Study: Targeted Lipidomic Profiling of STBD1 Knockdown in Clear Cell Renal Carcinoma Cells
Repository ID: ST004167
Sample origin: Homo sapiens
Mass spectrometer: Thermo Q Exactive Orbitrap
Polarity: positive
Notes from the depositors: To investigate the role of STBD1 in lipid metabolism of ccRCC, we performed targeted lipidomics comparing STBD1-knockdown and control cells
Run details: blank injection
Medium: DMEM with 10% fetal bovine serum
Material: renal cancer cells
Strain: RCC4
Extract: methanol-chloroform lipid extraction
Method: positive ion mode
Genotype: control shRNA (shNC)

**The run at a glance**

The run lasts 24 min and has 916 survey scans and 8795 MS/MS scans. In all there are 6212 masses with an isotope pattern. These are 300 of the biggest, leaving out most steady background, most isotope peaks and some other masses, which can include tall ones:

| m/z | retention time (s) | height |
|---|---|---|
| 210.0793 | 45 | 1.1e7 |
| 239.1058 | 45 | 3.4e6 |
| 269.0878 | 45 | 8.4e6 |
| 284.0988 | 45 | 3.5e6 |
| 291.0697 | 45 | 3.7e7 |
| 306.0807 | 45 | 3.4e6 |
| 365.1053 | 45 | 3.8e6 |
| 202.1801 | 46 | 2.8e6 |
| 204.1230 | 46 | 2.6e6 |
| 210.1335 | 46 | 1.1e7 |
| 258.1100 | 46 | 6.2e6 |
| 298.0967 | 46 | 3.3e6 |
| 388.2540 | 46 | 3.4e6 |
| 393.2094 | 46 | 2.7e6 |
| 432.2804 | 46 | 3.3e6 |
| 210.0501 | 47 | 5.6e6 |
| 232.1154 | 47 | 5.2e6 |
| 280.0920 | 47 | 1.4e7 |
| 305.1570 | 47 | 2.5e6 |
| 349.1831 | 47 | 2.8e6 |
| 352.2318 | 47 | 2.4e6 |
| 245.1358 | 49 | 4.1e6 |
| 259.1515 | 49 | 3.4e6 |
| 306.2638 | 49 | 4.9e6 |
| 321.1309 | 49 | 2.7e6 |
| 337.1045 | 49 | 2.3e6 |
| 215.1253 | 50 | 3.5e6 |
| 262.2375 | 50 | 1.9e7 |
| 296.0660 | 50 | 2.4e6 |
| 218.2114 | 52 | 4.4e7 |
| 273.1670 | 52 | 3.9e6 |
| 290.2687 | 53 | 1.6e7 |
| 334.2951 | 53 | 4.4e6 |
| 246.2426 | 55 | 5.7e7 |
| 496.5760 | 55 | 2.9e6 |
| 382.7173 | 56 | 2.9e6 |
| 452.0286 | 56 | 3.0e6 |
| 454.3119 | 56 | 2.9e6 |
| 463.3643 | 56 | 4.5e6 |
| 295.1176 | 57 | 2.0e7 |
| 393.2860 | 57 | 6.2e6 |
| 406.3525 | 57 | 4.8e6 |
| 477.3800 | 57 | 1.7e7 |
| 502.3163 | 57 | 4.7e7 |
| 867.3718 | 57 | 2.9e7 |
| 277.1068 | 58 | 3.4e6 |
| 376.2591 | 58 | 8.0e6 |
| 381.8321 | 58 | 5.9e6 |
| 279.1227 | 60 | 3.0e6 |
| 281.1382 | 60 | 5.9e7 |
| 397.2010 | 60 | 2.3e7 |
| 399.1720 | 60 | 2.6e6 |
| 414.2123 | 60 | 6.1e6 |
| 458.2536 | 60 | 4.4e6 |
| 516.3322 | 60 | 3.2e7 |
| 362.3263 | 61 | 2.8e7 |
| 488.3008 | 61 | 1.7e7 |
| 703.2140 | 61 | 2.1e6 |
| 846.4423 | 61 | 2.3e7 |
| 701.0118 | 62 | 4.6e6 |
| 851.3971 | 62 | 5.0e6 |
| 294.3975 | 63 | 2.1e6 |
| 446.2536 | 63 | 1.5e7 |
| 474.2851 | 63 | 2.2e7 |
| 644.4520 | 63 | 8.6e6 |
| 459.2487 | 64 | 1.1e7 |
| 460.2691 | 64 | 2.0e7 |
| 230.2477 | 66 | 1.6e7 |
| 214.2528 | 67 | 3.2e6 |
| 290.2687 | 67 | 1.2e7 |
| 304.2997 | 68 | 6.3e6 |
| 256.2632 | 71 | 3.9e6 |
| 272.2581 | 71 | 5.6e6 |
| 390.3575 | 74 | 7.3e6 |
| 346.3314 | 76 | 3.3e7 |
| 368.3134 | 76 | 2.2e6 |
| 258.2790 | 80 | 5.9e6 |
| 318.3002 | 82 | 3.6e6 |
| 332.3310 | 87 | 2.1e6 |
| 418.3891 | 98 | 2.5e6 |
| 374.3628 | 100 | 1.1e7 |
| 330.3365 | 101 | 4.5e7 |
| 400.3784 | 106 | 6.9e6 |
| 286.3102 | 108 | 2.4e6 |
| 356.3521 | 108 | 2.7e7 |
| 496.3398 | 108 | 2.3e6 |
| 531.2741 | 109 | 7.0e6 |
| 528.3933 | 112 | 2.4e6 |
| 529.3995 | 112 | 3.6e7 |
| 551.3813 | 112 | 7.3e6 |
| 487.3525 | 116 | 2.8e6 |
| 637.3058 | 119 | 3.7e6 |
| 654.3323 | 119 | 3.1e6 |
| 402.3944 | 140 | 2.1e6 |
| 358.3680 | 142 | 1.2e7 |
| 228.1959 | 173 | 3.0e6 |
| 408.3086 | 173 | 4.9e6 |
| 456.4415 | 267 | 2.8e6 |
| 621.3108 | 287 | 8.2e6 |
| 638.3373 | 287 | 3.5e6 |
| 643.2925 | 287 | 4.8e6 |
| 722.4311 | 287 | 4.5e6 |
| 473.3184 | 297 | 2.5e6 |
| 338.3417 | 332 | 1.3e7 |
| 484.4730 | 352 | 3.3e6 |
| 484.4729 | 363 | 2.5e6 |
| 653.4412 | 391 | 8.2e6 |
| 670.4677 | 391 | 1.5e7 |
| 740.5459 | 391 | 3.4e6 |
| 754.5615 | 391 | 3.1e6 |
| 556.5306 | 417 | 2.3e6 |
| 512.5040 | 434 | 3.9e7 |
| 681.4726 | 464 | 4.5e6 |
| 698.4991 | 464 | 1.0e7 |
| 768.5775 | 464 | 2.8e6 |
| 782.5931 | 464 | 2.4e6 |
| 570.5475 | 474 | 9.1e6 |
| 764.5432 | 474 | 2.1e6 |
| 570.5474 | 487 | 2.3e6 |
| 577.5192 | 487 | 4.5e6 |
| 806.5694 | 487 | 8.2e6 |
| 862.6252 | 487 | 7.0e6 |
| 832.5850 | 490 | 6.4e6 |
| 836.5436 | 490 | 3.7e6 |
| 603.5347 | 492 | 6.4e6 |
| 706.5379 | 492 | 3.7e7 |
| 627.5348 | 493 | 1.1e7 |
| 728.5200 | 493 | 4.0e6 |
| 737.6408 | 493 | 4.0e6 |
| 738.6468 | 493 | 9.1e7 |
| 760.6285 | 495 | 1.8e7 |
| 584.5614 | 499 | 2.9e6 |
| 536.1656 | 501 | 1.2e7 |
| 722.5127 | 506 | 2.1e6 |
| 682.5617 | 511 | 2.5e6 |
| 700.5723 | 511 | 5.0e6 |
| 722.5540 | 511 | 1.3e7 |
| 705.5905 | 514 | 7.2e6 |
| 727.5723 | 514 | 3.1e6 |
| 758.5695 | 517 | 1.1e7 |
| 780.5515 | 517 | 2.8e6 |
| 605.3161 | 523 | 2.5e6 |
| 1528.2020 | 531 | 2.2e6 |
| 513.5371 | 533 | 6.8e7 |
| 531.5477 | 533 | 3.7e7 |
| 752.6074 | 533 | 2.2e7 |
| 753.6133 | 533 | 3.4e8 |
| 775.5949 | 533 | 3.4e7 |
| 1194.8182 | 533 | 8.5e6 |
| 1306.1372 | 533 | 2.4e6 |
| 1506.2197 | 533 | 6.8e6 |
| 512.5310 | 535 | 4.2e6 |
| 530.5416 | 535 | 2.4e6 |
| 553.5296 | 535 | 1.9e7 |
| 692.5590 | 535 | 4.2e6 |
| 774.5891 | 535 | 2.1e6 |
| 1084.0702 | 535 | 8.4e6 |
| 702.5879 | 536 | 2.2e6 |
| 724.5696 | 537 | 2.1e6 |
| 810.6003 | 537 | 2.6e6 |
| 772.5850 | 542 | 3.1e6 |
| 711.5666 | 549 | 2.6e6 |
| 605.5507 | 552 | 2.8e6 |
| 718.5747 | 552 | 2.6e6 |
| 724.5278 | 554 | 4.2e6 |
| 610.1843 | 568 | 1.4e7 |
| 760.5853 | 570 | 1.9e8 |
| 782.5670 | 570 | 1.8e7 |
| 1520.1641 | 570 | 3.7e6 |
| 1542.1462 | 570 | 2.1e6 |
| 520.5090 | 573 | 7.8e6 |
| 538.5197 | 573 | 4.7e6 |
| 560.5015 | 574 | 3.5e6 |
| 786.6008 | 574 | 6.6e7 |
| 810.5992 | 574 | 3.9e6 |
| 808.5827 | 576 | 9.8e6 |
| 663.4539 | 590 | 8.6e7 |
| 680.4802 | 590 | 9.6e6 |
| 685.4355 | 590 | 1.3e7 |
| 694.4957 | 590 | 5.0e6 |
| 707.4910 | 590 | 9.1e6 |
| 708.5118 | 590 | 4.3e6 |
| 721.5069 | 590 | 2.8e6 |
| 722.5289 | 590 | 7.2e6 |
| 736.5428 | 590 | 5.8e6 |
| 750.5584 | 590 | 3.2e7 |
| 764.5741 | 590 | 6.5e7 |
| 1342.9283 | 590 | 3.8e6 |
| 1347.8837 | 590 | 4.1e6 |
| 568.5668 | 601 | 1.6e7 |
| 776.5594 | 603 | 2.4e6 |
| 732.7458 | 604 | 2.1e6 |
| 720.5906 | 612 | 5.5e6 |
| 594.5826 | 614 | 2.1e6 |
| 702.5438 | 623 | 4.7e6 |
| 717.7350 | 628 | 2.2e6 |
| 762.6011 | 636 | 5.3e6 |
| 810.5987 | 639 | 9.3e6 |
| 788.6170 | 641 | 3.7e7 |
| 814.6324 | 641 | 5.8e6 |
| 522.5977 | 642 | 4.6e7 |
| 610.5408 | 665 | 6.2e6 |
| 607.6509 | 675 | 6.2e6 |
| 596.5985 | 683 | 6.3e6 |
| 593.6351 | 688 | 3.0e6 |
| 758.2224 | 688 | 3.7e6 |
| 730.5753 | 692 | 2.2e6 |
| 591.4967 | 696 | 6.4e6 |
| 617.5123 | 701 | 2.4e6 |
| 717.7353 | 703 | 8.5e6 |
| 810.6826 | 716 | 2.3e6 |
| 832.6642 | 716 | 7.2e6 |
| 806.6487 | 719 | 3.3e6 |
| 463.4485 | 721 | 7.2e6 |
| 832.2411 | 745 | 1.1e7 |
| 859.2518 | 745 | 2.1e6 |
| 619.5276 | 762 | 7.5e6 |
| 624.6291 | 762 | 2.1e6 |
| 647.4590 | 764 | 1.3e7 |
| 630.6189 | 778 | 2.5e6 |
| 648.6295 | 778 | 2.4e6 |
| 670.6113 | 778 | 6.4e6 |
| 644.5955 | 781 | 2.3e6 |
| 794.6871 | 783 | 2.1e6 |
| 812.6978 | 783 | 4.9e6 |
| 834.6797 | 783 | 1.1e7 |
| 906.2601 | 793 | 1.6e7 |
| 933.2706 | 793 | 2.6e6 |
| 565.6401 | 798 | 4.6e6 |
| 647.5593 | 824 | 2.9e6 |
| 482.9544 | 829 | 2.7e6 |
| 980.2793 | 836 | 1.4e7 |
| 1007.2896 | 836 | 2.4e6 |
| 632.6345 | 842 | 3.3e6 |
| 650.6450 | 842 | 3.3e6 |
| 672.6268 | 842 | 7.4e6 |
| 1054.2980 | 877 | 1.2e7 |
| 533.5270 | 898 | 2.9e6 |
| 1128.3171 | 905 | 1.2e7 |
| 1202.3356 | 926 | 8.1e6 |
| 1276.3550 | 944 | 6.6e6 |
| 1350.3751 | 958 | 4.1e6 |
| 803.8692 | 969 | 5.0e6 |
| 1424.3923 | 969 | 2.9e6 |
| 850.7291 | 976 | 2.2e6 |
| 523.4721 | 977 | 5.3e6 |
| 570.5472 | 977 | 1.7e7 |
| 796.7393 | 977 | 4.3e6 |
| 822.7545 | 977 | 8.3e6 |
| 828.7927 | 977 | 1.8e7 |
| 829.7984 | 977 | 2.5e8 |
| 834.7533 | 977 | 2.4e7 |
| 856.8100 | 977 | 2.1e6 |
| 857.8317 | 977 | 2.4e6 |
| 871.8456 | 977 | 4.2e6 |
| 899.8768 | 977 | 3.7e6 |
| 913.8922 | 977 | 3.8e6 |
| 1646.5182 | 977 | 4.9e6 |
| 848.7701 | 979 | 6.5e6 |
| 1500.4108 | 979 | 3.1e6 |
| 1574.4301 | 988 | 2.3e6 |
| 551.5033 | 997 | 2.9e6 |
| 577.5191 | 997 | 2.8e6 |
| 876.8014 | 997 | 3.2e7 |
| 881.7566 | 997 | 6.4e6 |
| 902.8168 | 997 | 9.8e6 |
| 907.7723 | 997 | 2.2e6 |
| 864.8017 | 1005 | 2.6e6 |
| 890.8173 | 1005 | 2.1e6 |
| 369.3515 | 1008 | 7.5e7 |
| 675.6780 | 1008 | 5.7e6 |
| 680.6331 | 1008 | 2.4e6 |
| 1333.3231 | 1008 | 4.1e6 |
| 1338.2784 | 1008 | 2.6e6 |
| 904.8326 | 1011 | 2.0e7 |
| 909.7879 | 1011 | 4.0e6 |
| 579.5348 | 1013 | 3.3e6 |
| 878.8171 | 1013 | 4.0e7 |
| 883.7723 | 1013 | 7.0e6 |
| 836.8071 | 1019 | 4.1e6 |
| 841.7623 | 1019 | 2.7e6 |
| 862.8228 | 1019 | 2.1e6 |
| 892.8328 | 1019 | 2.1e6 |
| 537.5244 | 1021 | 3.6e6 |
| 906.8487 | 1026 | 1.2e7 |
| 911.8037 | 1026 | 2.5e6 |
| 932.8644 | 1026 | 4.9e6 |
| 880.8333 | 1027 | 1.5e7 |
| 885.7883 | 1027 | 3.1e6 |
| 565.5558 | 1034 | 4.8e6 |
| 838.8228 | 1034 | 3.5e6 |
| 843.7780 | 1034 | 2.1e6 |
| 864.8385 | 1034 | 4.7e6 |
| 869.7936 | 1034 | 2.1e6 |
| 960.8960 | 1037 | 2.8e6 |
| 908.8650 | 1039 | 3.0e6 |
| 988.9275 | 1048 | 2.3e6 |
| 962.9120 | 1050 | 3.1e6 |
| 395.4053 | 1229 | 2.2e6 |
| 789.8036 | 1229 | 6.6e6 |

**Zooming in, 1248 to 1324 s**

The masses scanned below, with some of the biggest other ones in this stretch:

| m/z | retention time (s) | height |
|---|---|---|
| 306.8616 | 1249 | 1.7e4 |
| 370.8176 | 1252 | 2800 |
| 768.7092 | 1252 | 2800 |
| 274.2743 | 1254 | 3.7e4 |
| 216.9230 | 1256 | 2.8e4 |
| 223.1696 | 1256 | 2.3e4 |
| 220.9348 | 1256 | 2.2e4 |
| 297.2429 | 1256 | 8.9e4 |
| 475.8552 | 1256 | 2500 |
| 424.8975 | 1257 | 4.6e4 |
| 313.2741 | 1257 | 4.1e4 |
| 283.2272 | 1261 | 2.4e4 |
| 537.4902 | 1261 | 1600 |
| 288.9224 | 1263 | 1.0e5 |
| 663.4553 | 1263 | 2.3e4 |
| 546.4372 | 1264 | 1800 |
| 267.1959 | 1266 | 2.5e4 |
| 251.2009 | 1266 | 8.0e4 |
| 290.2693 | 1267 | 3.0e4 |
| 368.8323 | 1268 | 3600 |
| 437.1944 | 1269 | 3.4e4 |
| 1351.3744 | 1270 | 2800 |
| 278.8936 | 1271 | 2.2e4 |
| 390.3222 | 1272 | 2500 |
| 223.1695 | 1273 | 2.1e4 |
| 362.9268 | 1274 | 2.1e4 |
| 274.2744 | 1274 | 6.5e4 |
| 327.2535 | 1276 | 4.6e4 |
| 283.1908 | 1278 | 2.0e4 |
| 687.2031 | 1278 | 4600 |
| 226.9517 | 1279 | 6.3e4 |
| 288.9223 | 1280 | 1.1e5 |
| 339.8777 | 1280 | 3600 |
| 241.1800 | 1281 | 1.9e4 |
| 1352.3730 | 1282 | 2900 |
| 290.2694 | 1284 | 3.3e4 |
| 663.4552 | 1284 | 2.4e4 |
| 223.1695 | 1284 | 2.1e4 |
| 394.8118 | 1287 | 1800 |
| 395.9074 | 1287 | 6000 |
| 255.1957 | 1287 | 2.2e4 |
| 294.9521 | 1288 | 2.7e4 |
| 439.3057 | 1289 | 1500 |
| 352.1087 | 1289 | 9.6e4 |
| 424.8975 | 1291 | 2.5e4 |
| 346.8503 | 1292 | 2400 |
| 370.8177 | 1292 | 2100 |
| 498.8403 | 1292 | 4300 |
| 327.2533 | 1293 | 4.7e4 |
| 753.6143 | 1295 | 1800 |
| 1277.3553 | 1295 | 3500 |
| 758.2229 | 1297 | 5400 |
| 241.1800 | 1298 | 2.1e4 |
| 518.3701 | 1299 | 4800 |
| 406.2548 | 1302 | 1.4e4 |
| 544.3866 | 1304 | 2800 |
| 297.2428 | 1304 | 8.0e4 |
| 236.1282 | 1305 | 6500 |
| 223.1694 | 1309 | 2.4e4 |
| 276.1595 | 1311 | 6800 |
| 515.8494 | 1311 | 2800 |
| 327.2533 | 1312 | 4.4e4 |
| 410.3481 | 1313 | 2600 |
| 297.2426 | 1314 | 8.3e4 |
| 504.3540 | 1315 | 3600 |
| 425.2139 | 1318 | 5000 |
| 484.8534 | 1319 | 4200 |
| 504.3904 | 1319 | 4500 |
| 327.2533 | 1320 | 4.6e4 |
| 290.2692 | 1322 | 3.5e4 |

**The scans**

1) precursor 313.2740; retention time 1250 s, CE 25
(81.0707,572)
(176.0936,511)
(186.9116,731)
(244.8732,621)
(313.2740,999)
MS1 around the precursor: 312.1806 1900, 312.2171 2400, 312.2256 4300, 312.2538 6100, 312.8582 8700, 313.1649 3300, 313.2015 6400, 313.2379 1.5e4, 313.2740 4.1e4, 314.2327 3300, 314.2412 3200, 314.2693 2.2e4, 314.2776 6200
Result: Best ion formula, uncertain: C19H37O3+. Some main peaks are unassigned, so the spectrum may be mixed.

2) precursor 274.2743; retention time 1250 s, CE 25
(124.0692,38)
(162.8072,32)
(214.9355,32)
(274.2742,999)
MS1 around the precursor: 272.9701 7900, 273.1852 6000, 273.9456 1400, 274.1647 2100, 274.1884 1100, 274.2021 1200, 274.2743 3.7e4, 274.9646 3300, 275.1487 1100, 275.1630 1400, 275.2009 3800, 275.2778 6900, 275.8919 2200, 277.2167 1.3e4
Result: Best ion formula, uncertain: C16H36NO2+.

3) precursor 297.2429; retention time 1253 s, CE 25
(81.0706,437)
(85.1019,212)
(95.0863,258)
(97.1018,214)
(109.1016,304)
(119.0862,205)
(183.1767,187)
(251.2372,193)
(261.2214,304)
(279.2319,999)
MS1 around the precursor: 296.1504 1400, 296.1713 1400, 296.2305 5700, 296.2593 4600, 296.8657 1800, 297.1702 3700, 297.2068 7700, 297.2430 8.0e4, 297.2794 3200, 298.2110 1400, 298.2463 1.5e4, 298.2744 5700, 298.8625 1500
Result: Composition C18H33O3+; not identified further.

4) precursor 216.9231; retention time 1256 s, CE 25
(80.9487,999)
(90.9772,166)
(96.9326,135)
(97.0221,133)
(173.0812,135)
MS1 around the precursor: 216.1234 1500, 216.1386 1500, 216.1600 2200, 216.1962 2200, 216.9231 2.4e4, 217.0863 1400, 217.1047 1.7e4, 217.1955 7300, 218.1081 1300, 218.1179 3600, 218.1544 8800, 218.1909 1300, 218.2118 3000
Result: Likely inorganic or metal-containing ion. The spectrum may be mixed.

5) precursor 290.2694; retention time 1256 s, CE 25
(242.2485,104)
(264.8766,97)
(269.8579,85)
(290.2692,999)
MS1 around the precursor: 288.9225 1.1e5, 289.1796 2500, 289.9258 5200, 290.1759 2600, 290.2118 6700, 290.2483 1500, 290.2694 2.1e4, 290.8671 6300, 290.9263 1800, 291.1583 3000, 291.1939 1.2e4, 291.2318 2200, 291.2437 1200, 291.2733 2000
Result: Best ion formula, uncertain: C16H36NO3+.

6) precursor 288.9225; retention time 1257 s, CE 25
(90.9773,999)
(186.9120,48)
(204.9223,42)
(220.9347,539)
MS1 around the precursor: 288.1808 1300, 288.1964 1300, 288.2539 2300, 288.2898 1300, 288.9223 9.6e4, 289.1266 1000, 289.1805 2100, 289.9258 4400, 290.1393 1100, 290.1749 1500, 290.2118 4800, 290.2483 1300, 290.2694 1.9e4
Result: Likely inorganic or metal-containing ion.

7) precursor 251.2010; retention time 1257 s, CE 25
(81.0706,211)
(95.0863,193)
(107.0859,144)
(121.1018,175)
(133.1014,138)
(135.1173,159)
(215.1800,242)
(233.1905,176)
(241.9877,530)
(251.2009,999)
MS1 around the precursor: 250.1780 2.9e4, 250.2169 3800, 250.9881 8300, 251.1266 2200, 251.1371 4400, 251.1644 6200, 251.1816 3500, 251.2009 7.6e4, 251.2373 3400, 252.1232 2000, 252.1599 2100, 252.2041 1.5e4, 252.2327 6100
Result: Neutral losses: H2O to 233.1905, 2 H2O to 215.1800. Composition C16H27O2+; not identified further.

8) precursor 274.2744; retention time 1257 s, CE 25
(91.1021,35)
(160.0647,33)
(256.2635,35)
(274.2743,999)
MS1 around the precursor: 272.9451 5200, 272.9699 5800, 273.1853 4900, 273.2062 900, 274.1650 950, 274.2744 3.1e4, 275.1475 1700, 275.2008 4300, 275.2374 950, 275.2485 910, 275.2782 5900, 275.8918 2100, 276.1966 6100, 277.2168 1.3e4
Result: Best ion formula, uncertain: C16H36NO2+.

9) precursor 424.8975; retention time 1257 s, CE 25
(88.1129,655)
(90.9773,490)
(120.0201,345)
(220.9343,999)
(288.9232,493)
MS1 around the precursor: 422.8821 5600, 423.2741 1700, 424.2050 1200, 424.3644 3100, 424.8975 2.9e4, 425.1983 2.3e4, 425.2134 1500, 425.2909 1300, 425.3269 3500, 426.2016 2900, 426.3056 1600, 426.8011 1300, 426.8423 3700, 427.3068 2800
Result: Likely inorganic or metal-containing ion. The spectrum may be mixed.

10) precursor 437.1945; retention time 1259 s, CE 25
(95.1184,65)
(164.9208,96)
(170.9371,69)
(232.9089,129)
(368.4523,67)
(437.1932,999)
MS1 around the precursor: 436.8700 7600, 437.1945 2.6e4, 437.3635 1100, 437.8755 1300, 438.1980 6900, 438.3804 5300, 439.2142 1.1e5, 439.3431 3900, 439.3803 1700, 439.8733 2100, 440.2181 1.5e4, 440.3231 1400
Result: Best ion formula, uncertain: C24H30NaO6+. Another ion of the same compound would help confirm this.

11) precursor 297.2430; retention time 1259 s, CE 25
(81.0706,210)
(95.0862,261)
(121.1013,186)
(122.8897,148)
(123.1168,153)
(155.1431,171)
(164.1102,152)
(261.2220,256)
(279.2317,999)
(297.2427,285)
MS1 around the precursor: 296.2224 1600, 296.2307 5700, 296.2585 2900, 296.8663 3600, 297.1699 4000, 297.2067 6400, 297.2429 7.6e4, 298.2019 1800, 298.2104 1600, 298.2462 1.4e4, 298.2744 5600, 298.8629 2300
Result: Neutral losses: 2 H2O to 261.2220. Composition C18H33O3+; not identified further.

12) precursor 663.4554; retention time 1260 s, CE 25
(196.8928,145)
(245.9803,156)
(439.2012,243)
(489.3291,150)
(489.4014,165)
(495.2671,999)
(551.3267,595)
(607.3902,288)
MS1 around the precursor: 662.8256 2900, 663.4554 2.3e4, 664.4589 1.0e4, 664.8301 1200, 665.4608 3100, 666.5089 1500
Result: Best ion formula, uncertain: C42H64O4P+. This scan alone may not settle the call.

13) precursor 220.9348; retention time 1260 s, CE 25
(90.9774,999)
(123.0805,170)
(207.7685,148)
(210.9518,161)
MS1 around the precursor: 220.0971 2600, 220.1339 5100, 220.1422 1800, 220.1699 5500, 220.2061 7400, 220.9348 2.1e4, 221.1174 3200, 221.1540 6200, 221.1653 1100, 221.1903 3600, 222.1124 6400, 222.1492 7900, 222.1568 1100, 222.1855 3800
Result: Likely inorganic or metal-containing ion.

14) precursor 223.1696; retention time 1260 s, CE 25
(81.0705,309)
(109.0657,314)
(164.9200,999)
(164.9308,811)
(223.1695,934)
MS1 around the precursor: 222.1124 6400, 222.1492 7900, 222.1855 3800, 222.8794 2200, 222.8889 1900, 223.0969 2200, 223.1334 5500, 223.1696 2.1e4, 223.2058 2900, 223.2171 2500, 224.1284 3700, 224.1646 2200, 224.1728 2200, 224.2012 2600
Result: Best ion formula, uncertain: C14H23O2+. This scan alone may not settle the call. The spectrum may be mixed.

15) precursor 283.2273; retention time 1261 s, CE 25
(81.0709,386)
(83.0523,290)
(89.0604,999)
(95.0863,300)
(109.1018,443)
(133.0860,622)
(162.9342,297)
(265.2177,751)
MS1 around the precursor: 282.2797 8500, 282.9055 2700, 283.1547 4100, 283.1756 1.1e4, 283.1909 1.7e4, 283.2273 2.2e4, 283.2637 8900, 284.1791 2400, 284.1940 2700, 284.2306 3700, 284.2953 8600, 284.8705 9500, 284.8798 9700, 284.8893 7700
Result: Neutral losses: H2O to 265.2177. C17H31O3+; most likely C17H30O3 as [M+H]+. No structure assigned. The spectrum may be mixed.

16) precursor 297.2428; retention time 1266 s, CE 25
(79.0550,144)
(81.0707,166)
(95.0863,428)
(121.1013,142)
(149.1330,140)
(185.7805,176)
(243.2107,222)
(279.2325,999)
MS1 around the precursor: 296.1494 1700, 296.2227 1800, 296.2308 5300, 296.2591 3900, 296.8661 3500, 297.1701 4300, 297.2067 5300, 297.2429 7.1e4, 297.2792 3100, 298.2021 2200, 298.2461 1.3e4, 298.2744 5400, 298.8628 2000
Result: Composition C18H33O3+; not identified further.

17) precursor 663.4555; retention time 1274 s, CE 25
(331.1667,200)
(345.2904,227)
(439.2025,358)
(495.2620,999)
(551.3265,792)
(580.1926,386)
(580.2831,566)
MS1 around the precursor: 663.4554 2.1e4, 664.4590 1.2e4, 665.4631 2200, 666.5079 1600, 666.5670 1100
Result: Composition C42H64O4P+; not identified further. This scan alone may not settle the call.

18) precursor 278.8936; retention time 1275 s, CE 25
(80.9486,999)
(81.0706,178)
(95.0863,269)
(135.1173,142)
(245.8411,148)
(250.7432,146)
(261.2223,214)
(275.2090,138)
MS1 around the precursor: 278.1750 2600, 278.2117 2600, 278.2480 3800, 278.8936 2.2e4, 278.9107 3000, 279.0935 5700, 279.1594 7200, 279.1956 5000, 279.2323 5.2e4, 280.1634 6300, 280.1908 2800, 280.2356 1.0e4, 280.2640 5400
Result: No formula scored well. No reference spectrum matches. The spectrum may be mixed.

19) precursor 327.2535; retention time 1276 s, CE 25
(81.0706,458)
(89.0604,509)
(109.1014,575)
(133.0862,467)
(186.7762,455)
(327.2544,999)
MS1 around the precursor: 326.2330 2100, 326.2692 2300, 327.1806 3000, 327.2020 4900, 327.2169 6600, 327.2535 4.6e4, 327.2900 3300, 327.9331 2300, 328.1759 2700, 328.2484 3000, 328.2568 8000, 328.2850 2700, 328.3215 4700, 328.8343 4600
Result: Composition C19H35O4+; not identified further.
Chance of each structure for C19H34O4 [M+H]+: Avocadyne Acetate, C#CCCCCCCCCCCCC(O)CC(O)COC(C)=O 0.28 | Avocadyne 2-acetate, C#CCCCCCCCCCCCC(O)CC(CO)OC(C)=O 0.05 | 1,2-dihydroxyheptadec-16-yn-4-yl acetate, C#CCCCCCCCCCCCC(CC(O)CO)OC(C)=O 0.03 | something else 0.64

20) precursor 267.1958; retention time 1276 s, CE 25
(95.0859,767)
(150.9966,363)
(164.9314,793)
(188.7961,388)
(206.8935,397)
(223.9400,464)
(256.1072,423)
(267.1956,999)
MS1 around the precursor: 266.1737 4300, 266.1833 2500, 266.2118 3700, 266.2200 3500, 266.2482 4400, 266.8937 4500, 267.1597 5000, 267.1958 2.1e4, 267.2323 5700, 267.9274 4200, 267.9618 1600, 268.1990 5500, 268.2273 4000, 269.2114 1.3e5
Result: Best ion formula, uncertain: C16H27O3+. This scan alone may not settle the call. Some main peaks are unassigned, so the spectrum may be mixed. The spectrum may be mixed.

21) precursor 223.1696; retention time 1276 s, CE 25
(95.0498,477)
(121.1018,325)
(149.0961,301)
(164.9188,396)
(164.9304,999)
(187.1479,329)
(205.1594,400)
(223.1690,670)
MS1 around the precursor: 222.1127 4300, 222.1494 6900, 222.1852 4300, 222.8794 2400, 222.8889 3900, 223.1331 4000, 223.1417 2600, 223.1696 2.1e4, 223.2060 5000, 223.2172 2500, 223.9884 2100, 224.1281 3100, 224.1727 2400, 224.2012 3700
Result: Neutral losses: H2O to 205.1594. Best ion formula, uncertain: C14H23O2+. The spectrum may be mixed.

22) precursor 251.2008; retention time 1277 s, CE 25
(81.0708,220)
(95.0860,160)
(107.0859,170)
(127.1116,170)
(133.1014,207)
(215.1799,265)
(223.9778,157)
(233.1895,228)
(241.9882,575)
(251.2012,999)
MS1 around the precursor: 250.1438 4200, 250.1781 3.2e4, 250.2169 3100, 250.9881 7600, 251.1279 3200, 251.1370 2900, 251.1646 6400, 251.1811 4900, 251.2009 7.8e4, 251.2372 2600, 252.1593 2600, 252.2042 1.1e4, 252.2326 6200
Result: Neutral losses: 2 H2O to 215.1799. Composition C16H27O2+; not identified further.

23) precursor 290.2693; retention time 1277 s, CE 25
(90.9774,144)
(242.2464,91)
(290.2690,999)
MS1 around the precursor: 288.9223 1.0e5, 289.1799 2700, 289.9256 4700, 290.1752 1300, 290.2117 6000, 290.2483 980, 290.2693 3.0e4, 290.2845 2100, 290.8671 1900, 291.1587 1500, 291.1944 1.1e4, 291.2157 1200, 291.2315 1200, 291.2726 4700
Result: Best ion formula, uncertain: C16H36NO3+. This scan alone may not settle the call.

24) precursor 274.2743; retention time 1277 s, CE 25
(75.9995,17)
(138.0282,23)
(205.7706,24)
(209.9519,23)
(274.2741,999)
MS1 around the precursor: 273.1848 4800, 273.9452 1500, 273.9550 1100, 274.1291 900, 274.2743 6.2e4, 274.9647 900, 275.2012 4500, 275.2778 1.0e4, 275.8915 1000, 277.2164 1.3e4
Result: Best ion formula, uncertain: C16H36NO2+.

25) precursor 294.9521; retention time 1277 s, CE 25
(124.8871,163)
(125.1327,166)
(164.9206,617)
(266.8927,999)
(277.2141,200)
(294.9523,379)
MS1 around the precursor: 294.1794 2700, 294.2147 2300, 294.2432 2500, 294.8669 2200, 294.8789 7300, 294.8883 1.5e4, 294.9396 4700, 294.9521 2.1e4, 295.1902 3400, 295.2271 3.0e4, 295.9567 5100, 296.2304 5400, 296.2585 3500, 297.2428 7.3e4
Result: Likely inorganic or metal-containing ion. The spectrum may be mixed.

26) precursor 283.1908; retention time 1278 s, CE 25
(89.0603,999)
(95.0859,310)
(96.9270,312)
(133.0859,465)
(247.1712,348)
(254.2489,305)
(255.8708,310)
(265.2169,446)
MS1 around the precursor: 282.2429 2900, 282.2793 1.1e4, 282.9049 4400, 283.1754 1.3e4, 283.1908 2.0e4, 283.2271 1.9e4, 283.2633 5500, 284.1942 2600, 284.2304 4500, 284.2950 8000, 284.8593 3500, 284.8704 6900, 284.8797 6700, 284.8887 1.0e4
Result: Neutral losses: 2 H2O to 247.1712. Best ion formula, uncertain: C16H27O4+. This scan alone may not settle the call. The spectrum may be mixed.

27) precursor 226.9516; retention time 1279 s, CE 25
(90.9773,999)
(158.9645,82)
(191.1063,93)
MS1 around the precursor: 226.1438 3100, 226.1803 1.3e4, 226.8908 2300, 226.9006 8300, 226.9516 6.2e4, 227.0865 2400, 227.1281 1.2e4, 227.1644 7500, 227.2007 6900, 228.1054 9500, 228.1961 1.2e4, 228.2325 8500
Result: Likely salt cluster ion.

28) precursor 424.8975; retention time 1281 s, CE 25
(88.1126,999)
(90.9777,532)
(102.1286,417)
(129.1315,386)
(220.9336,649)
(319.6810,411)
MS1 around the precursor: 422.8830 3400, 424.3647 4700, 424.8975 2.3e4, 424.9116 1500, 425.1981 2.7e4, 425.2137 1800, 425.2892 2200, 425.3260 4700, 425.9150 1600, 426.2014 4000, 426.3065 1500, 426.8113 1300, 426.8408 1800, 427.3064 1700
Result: Likely inorganic or metal-containing ion. The spectrum may be mixed.

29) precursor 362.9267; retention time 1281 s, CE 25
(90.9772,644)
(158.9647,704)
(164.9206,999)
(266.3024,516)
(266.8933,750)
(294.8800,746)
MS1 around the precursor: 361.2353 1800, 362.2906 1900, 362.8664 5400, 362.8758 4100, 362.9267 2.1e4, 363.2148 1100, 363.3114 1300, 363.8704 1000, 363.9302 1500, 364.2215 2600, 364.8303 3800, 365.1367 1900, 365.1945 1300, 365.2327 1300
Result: Likely salt cluster ion.

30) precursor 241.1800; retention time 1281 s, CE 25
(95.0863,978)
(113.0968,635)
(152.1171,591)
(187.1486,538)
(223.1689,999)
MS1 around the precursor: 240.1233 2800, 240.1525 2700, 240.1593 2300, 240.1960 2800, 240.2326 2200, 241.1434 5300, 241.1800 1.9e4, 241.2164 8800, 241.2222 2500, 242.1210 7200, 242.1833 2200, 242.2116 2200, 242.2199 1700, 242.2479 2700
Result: Neutral losses: 3 H2O to 187.1486. Best ion formula, uncertain: C14H25O3+.

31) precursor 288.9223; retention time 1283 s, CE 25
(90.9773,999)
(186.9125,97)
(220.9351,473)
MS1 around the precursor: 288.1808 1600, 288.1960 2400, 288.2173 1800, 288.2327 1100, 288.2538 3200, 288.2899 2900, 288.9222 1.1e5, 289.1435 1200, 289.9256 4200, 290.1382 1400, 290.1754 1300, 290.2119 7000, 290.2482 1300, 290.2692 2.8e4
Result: Likely inorganic or metal-containing ion. This scan alone may not settle the call.

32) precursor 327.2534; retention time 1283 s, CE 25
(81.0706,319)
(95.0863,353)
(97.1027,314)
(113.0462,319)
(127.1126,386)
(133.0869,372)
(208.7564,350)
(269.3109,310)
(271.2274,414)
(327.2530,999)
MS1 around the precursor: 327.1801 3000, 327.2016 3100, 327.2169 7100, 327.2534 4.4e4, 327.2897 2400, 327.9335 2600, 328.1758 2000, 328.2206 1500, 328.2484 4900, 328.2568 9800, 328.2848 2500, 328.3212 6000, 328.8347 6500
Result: Best ion formula, uncertain: C19H35O4+.
Chance of each structure: bempedoic acid, CC(C)(CCCCCC(O)CCCCCC(C)(C)C(=O)O)C(=O)O as [M+H-H2O]+ 0.13 | 1,2-dihydroxyheptadec-16-yn-4-yl acetate, C#CCCCCCCCCCCCC(CC(O)CO)OC(C)=O as [M+H]+ 0.04 | Avocadyne Acetate, C#CCCCCCCCCCCCC(O)CC(O)COC(C)=O as [M+H]+ 0.03 | something else 0.80

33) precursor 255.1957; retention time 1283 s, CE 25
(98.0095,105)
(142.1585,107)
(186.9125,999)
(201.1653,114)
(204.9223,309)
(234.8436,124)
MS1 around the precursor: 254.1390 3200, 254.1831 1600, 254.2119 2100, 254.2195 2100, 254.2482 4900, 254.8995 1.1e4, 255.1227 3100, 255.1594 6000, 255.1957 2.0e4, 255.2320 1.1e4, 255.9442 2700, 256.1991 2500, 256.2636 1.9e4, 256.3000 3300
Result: Best ion formula, uncertain: C15H27O3+. Another ion of the same compound would help confirm this. Some main peaks are unassigned, so the spectrum may be mixed. The spectrum may be mixed.

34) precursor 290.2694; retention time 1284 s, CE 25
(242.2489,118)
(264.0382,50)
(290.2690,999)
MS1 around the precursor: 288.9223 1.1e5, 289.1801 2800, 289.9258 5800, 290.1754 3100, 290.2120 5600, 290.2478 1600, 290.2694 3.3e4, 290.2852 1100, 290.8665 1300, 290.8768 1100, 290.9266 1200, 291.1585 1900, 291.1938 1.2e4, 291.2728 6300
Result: Best ion formula, uncertain: C16H36NO3+. This scan alone may not settle the call.

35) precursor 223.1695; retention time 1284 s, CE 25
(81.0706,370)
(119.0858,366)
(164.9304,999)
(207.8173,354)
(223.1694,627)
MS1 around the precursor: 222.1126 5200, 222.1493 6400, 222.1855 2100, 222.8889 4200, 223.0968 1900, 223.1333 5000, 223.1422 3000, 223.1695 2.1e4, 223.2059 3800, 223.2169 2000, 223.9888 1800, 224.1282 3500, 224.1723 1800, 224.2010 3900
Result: Best ion formula, uncertain: C14H23O2+. The spectrum may be mixed.

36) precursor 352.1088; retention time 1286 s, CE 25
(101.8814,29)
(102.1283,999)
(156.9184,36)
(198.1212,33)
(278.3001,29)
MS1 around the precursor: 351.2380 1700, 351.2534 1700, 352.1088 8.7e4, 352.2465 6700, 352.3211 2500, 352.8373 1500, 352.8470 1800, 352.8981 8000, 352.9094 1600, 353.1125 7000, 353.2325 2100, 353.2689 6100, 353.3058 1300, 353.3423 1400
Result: Fragments with one fitting formula: 102.1283 C6H16N+. Tentative formulas, best first: C9H22NO13+, score 0.52. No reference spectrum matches.

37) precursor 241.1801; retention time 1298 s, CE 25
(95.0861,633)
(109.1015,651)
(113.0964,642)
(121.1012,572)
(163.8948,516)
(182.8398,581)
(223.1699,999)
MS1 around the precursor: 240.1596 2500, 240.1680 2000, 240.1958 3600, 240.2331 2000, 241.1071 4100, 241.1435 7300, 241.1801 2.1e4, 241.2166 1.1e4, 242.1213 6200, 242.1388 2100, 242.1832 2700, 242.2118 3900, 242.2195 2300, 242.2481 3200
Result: Composition C14H25O3+; not identified further.

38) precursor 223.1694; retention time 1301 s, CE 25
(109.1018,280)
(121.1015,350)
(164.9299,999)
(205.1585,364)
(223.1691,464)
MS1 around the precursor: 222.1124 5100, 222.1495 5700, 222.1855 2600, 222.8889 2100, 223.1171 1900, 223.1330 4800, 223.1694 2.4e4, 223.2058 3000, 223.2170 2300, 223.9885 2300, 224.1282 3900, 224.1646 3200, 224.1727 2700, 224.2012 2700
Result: C14H23O2+; most likely C14H22O2 as [M+H]+. No structure assigned.

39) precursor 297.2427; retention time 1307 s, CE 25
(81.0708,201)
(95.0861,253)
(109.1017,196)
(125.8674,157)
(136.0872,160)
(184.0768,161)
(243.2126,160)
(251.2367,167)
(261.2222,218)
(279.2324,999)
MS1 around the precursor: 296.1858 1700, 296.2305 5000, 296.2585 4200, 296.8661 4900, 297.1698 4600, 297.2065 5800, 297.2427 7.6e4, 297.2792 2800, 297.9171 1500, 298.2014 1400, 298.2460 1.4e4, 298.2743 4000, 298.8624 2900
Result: Composition C18H33O3+; not identified further.

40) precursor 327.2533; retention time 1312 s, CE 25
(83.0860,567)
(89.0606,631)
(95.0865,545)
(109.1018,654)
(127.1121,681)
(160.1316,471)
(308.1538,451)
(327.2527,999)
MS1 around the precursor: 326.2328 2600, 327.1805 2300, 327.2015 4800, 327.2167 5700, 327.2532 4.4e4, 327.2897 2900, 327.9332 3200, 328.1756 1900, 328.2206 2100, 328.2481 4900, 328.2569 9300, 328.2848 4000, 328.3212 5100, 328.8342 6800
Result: Composition C19H35O4+; not identified further.

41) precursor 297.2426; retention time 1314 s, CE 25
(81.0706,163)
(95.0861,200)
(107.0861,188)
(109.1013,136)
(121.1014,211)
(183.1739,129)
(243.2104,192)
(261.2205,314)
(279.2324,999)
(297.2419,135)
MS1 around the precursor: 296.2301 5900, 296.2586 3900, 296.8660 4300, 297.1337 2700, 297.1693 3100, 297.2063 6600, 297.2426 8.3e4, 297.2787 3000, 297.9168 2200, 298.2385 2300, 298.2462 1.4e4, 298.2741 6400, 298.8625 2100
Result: Composition C18H33O3+; not identified further.

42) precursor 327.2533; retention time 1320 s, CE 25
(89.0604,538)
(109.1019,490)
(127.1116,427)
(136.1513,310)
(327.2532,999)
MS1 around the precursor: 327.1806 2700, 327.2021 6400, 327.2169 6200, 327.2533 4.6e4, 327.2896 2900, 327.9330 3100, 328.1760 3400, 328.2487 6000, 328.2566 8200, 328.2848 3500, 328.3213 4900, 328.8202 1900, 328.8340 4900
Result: Composition C19H35O4+; not identified further.

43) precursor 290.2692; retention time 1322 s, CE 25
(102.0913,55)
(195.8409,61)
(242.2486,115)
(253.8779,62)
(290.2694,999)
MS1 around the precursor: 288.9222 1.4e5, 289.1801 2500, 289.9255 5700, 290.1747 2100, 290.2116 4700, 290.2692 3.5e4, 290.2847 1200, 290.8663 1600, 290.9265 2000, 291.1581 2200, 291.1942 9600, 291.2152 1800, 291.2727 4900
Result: Composition C16H36NO3+; not identified further.
Chance of each structure for C16H32O3 [M+NH4]+: 16-hydroxypalmitic acid, O=C(O)CCCCCCCCCCCCCCCO 0.10 | something else 0.90

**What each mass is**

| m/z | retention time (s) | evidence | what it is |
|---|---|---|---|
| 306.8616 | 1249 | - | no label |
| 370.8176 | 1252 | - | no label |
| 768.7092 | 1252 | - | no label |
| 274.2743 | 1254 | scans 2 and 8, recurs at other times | tentatively C16H36NO2+ (perhaps background, or a peak's tail) |
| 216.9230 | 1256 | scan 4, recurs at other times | probably an inorganic or metal-containing ion (perhaps background, or a peak's tail) |
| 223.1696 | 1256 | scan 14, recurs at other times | tentatively C14H23O2+ (the spectrum may be mixed) (perhaps background, or a peak's tail) |
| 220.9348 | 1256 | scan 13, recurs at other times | probably an inorganic or metal-containing ion (perhaps background, or a peak's tail) |
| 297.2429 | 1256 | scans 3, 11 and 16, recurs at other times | C18H33O3+ (perhaps background, or a peak's tail) |
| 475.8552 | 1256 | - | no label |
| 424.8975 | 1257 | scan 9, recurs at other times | probably an inorganic or metal-containing ion (perhaps background, or a peak's tail) |
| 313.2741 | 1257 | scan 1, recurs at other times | tentatively C19H37O3+ (the spectrum may be mixed) (perhaps background, or a peak's tail) |
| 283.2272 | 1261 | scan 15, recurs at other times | probably C17H30O3 [M+H]+ (the spectrum may be mixed) (perhaps background, or a peak's tail) |
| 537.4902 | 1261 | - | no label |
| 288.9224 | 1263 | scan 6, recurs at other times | probably an inorganic or metal-containing ion (perhaps background, or a peak's tail) |
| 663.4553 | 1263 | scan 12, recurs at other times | tentatively C42H64O4P+ (perhaps background, or a peak's tail) |
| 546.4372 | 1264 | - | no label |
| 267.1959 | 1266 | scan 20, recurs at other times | tentatively C16H27O3+ (the spectrum may be mixed) (perhaps background, or a peak's tail) |
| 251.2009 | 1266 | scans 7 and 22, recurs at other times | C16H27O2+ (perhaps background, or a peak's tail) |
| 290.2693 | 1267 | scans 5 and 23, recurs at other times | tentatively C16H36NO3+ (perhaps background, or a peak's tail) |
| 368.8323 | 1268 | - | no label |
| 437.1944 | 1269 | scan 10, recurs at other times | tentatively C24H30NaO6+ (perhaps background, or a peak's tail) |
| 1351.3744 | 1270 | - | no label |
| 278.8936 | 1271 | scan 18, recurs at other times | no label (perhaps background, or a peak's tail) |
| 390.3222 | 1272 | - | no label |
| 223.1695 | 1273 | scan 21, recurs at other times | tentatively C14H23O2+ (the spectrum may be mixed) (perhaps background, or a peak's tail) |
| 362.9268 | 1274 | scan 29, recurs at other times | probably a salt cluster ion (perhaps background, or a peak's tail) |
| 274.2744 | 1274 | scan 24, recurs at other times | tentatively C16H36NO2+ (perhaps background, or a peak's tail) |
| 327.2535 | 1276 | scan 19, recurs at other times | C19H35O4+ (perhaps background, or a peak's tail) |
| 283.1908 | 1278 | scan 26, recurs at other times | tentatively C16H27O4+ (the spectrum may be mixed) (perhaps background, or a peak's tail) |
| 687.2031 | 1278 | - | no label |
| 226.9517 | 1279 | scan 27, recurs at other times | probably a salt cluster ion (perhaps background, or a peak's tail) |
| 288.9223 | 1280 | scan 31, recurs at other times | probably an inorganic or metal-containing ion (perhaps background, or a peak's tail) |
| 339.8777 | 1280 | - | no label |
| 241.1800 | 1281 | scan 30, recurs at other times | tentatively C14H25O3+ (perhaps background, or a peak's tail) |
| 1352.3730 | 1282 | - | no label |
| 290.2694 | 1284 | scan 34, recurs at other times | tentatively C16H36NO3+ (perhaps background, or a peak's tail) |
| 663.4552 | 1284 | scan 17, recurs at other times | probably C42H64O4P+ (perhaps background, or a peak's tail) |
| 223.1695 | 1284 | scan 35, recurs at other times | tentatively C14H23O2+ (the spectrum may be mixed) (perhaps background, or a peak's tail) |
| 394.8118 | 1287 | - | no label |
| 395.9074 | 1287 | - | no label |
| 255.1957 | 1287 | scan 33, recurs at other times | tentatively C15H27O3+ (the spectrum may be mixed) (perhaps background, or a peak's tail) |
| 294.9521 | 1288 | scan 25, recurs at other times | probably an inorganic or metal-containing ion (perhaps background, or a peak's tail) |
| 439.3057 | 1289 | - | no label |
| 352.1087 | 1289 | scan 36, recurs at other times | no label (perhaps background, or a peak's tail) |
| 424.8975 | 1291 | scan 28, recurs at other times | probably an inorganic or metal-containing ion (perhaps background, or a peak's tail) |
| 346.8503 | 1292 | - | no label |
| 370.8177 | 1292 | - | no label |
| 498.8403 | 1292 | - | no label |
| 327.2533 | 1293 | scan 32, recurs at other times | tentatively C19H35O4+ (perhaps background, or a peak's tail) |
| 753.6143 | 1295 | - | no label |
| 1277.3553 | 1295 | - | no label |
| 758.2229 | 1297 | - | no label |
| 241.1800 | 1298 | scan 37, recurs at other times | C14H25O3+ (perhaps background, or a peak's tail) |
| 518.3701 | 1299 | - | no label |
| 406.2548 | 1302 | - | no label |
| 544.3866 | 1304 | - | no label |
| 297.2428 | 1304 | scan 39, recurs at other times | C18H33O3+ (perhaps background, or a peak's tail) |
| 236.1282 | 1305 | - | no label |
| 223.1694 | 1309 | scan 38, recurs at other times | probably C14H22O2 [M+H]+ (perhaps background, or a peak's tail) |
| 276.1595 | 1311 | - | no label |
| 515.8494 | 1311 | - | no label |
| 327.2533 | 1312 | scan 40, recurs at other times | C19H35O4+ (perhaps background, or a peak's tail) |
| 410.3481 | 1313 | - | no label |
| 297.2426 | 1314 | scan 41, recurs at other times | C18H33O3+ (perhaps background, or a peak's tail) |
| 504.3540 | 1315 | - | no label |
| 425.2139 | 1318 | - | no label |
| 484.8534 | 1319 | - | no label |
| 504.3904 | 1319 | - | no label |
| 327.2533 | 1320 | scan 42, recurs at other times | C19H35O4+ (perhaps background, or a peak's tail) |
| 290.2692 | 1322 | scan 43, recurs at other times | C16H36NO3+ (perhaps background, or a peak's tail) |